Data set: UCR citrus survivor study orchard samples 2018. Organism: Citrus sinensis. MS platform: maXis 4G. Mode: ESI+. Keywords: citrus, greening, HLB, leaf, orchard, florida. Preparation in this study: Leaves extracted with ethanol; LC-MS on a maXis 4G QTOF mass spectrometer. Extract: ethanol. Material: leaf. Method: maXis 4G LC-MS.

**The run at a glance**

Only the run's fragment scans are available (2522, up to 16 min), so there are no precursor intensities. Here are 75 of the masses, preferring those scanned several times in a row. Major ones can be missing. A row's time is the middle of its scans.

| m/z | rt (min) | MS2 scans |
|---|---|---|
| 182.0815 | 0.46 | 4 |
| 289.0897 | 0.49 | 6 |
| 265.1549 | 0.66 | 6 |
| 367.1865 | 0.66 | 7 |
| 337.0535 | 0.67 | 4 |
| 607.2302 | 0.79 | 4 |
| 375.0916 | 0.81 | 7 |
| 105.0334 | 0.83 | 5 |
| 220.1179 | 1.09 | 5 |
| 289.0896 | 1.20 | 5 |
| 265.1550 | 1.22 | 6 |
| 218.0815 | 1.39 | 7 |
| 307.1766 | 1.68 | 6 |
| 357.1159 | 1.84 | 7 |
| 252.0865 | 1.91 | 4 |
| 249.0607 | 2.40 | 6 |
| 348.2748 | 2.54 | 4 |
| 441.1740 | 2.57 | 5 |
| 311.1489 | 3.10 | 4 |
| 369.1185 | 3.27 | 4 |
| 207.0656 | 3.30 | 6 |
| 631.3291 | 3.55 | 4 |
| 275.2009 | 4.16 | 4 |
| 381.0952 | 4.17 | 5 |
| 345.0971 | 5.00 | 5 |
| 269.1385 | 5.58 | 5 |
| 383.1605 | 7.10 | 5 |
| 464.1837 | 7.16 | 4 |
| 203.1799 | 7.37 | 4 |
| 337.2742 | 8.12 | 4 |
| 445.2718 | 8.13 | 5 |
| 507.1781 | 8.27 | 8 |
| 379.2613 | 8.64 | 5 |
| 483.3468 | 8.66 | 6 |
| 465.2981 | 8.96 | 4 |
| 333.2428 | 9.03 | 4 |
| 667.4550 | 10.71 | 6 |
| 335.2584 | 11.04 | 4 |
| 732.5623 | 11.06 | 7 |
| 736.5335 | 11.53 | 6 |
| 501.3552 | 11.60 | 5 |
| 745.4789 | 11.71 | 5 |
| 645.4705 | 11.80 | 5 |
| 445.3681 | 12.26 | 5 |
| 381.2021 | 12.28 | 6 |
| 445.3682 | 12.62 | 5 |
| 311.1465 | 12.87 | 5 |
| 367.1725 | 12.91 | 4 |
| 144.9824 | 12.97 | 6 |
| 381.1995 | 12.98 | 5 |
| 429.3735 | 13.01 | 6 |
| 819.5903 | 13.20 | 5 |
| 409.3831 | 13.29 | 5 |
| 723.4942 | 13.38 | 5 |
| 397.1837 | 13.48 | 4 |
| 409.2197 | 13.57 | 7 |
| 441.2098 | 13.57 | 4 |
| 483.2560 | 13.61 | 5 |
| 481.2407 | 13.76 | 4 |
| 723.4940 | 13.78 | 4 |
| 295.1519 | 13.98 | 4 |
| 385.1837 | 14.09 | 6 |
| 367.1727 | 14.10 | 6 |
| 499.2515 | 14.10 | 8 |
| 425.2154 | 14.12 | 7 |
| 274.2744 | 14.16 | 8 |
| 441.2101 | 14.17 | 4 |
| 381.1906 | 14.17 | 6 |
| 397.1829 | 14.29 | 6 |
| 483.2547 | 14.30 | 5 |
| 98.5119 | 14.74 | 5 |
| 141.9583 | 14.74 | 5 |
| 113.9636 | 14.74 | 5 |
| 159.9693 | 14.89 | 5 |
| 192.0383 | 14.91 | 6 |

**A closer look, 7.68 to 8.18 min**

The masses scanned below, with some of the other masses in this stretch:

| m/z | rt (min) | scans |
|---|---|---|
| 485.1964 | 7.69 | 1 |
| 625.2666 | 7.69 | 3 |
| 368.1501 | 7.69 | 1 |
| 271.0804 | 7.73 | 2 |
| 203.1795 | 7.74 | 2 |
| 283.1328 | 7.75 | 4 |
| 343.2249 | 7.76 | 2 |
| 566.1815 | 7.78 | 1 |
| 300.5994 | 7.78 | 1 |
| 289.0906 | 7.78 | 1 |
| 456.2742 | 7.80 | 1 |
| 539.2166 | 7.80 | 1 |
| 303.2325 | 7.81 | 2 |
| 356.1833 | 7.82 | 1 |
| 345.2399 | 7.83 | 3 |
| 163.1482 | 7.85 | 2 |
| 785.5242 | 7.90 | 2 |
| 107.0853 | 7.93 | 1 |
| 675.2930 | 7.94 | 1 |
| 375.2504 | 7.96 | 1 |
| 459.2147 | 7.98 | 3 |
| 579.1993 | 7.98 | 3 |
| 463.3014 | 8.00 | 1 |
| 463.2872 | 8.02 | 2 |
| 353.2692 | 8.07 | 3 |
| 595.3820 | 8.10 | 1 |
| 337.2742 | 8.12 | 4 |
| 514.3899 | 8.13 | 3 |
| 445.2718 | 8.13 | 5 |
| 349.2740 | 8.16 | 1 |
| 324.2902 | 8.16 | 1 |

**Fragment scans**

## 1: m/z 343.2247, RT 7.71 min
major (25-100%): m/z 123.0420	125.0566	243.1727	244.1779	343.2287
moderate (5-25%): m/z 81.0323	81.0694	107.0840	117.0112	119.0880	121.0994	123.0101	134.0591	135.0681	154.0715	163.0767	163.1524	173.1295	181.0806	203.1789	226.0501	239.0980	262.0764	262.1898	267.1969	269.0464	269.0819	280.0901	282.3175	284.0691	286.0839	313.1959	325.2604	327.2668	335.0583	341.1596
Best ion formula, uncertain: C20H32NaO3+. Likely class: Prenol lipids.
Assigned peaks: 243.1727 C15H24NaO+ (loss of C5H8O2); 203.1789 C15H23+ (loss of C5H9NaO3); 125.0566 C5H10NaO2+; 123.0420 C5H8NaO2+; 81.0694 C6H9+

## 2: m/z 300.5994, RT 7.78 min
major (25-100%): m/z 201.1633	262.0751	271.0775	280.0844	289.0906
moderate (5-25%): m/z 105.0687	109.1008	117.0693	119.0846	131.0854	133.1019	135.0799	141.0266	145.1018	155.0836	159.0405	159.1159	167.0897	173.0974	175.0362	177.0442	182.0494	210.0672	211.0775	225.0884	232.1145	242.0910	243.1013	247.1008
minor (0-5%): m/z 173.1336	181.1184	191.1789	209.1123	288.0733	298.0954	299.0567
No confident match or formula.

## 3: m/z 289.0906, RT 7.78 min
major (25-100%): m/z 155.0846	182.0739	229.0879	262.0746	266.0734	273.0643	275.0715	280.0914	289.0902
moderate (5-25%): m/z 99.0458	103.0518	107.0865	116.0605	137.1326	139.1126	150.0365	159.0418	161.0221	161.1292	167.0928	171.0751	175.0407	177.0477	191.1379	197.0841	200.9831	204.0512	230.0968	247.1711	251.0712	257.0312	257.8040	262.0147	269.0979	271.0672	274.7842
Small ions: 167.0928 C7H11N4O+.

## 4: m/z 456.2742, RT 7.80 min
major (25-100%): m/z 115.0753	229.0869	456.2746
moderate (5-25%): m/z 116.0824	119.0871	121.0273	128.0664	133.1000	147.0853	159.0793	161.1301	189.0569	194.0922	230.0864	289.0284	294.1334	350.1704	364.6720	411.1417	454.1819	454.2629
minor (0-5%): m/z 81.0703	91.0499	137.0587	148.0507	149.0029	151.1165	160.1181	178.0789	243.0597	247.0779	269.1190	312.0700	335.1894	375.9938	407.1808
Best ion formula, uncertain: C27H38NO5+.
Assigned peaks: 456.2746 C27H38NO5+ precursor; 294.1334 C15H20NO5+ (loss of C12H18); 229.0869 C14H13O3+; 115.0753 C6H11O2+; 81.0703 C6H9+

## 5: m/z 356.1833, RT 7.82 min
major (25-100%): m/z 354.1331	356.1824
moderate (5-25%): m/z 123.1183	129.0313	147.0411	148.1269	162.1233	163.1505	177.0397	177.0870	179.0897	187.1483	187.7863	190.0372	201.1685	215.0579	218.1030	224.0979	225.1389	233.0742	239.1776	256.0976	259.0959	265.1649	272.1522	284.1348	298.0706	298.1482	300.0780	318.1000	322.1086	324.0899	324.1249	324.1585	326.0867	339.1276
The ion is C19H27NNaO4+. Another ion of the same compound would help confirm this.

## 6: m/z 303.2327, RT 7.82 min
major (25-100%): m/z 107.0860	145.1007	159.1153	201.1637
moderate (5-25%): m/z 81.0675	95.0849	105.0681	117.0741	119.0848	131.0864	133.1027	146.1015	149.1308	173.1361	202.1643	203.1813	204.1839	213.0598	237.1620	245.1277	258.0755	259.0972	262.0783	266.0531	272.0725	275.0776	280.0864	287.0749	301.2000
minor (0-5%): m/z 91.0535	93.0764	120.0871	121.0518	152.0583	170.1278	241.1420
The ion is C20H31O2+.
Assigned peaks: 201.1637 C15H21+ (loss of C5H10O2); 145.1007 C11H13+ (loss of C9H18O2); 131.0864 C10H11+ (loss of C10H20O2); 119.0848 C9H11+ (loss of C11H20O2); 107.0860 C8H11+ (loss of C12H20O2); 95.0849 C7H11+; 91.0535 C7H7+

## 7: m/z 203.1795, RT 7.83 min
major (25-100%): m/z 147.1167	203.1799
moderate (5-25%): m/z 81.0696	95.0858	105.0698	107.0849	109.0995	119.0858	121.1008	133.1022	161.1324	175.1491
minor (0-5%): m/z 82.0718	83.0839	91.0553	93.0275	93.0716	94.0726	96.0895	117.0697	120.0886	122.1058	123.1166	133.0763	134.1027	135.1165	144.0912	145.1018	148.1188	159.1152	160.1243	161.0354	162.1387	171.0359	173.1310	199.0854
The ion is C15H23+.
Assigned peaks: 203.1799 C15H23+ precursor; 175.1491 C13H19+ (loss of C2H4); 161.1324 C12H17+ (loss of C3H6); 147.1167 C11H15+ (loss of C4H8); 145.1018 C11H13+ (loss of C4H10); 135.1165 C10H15+ (loss of C5H8); 123.1166 C9H15+ (loss of C6H8); 121.1008 C9H13+ (loss of C6H10); 119.0858 C9H11+ (loss of C6H12); 107.0849 C8H11+ (loss of C7H12); 105.0698 C8H9+ (loss of C7H14); 95.0858 C7H11+ (loss of C8H12); 81.0696 C6H9+ (loss of C9H14)

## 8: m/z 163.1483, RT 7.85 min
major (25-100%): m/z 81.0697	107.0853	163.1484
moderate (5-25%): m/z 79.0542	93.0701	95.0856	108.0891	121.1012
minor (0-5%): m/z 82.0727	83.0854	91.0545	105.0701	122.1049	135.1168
The ion is C12H19+.
Assigned peaks: 163.1484 C12H19+ precursor; 135.1168 C10H15+ (loss of C2H4); 121.1012 C9H13+ (loss of C3H6); 107.0853 C8H11+ (loss of C4H8); 95.0856 C7H11+ (loss of C5H8); 93.0701 C7H9+ (loss of C5H10); 81.0697 C6H9+ (loss of C6H10); 79.0542 C6H7+ (loss of C6H12)

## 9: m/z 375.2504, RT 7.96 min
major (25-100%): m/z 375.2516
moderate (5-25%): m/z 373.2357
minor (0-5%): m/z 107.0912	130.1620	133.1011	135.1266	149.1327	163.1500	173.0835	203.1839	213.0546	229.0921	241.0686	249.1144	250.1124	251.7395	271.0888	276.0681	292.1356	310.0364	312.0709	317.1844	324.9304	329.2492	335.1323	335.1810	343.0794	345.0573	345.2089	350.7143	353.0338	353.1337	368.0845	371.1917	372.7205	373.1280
Best ion formula, uncertain: C21H36NaO4+.

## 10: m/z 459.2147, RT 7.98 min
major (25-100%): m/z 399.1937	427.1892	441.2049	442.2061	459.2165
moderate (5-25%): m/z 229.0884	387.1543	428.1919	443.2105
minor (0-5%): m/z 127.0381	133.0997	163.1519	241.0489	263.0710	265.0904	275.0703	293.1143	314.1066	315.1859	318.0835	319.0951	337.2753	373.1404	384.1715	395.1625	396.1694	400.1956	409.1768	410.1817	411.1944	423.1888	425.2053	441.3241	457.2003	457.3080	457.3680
Neutral losses: H2O to 441.2049, CH4O to 427.1892, C2H4O2 to 399.1937.

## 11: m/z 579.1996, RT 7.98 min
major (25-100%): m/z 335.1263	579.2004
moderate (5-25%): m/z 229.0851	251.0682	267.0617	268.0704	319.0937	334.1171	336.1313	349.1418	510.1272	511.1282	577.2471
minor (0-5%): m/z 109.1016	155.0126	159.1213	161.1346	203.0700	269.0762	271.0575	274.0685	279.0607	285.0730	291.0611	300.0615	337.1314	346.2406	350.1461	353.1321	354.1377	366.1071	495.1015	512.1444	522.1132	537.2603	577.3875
C33H32NaO8+; most likely C33H32O8 as [M+Na]+. No structure assigned.
Assigned peaks: 579.2004 C33H32NaO8+ precursor; 510.1272 C28H23NaO8+•; 349.1418 C20H22NaO4+; 335.1263 C19H20NaO4+; 334.1171 C19H19NaO4+•; 319.0937 C18H16NaO4+; 268.0704 C14H13NaO4+•; 267.0617 C14H12NaO4+; 251.0682 C14H12NaO3+; 229.0851 C14H13O3+
Ranked candidates for C33H32O8 [M+Na]+: C=CC(C)(C)c1c2c(c(OC3c4c(ccc5ccc(=O)oc45)OC(C)(C)C3O)c3ccc(=O)oc13)C=CC(C)(C)O2, p=9%; C=CC(C)(C)c1c2c(cc3ccc(=O)oc13)C(OC1c3c(ccc4ccc(=O)oc34)OC(C)(C)C1O)=CC(C)(C)O2, p=3%; not listed, p=88%

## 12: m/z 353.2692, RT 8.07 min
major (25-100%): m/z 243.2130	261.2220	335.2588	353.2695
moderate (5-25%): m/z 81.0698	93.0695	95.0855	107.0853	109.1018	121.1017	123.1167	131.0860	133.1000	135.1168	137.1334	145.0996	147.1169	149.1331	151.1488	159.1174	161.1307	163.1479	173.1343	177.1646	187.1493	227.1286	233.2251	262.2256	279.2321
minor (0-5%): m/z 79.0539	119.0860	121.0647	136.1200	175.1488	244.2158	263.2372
C21H37O4+; most likely C21H36O4 as [M+H]+. No structure assigned.
Assigned peaks: 353.2695 C21H37O4+ precursor; 335.2588 C21H35O3+ (loss of H2O); 279.2321 C18H31O2+ (loss of C3H6O2); 263.2372 C18H31O+ (loss of C3H6O3); 261.2220 C18H29O+ (loss of C3H8O3); 227.1286 C12H19O4+ (loss of C9H18); 177.1646 C13H21+ (loss of C8H16O4); 175.1488 C13H19+ (loss of C8H18O4); 163.1479 C12H19+ (loss of C9H18O4); 159.1174 C12H15+; 151.1488 C11H19+; 149.1331 C11H17+; 147.1169 C11H15+; 137.1334 C10H17+; 135.1168 C10H15+; 131.0860 C10H11+; 123.1167 C9H15+; 121.1017 C9H13+; 121.0647 C8H9O+; 109.1018 C8H13+; 107.0853 C8H11+; 95.0855 C7H11+; 93.0695 C7H9+; 81.0698 C6H9+; 79.0539 C6H7+

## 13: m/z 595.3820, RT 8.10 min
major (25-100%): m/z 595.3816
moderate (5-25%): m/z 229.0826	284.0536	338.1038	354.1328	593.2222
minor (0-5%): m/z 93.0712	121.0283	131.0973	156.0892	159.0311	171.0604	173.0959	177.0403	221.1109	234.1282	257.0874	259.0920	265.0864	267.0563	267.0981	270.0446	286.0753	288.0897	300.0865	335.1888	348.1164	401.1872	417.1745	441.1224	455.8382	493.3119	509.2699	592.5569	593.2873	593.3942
Best ion formula, uncertain: C31H56NaO9+. Another ion of the same compound would help confirm this.

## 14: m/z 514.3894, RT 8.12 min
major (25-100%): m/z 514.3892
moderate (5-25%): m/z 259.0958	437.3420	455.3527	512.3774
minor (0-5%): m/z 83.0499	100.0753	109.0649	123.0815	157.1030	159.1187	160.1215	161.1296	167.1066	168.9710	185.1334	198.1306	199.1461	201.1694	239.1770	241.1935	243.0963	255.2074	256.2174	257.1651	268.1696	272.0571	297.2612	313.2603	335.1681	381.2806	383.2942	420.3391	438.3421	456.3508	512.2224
Best ion formula, uncertain: C32H52NO4+.

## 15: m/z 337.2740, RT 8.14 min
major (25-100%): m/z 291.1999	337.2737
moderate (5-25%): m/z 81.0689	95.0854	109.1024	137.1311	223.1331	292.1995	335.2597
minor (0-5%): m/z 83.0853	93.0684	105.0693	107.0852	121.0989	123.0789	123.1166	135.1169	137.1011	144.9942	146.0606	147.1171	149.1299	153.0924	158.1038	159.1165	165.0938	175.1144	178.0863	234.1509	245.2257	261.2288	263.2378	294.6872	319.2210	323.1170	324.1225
Best ion formula, uncertain: C21H37O3+.

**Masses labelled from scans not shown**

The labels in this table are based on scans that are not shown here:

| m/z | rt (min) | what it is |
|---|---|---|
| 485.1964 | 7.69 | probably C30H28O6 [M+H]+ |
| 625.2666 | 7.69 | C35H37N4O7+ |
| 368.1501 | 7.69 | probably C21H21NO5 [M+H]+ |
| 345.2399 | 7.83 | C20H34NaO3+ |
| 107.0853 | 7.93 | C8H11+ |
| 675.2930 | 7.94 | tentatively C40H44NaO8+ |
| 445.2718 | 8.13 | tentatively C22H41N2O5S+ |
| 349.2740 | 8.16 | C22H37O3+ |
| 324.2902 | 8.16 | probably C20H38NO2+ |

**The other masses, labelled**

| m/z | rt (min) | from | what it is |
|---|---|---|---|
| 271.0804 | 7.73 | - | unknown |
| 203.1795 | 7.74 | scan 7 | C15H23+ |
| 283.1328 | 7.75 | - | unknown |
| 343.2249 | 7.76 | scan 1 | tentatively C20H32NaO3+ |
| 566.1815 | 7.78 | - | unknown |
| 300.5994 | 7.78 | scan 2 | unknown |
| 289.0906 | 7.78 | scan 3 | unknown |
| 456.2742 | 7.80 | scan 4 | tentatively C27H38NO5+ |
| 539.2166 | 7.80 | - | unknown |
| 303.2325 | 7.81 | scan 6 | C20H31O2+ |
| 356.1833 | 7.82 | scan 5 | probably C19H27NNaO4+ |
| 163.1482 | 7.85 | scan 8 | C12H19+ |
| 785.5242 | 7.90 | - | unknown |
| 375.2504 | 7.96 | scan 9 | tentatively C21H36NaO4+ |
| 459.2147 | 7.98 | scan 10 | unknown |
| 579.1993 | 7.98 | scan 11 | probably C33H32O8 [M+Na]+ |
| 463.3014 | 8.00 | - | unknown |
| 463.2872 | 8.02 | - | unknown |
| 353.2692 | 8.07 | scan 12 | probably C21H36O4 [M+H]+ |
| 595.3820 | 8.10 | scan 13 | tentatively C31H56NaO9+ |
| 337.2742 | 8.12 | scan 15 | tentatively C21H37O3+ |
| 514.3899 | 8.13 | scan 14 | tentatively C32H52NO4+ |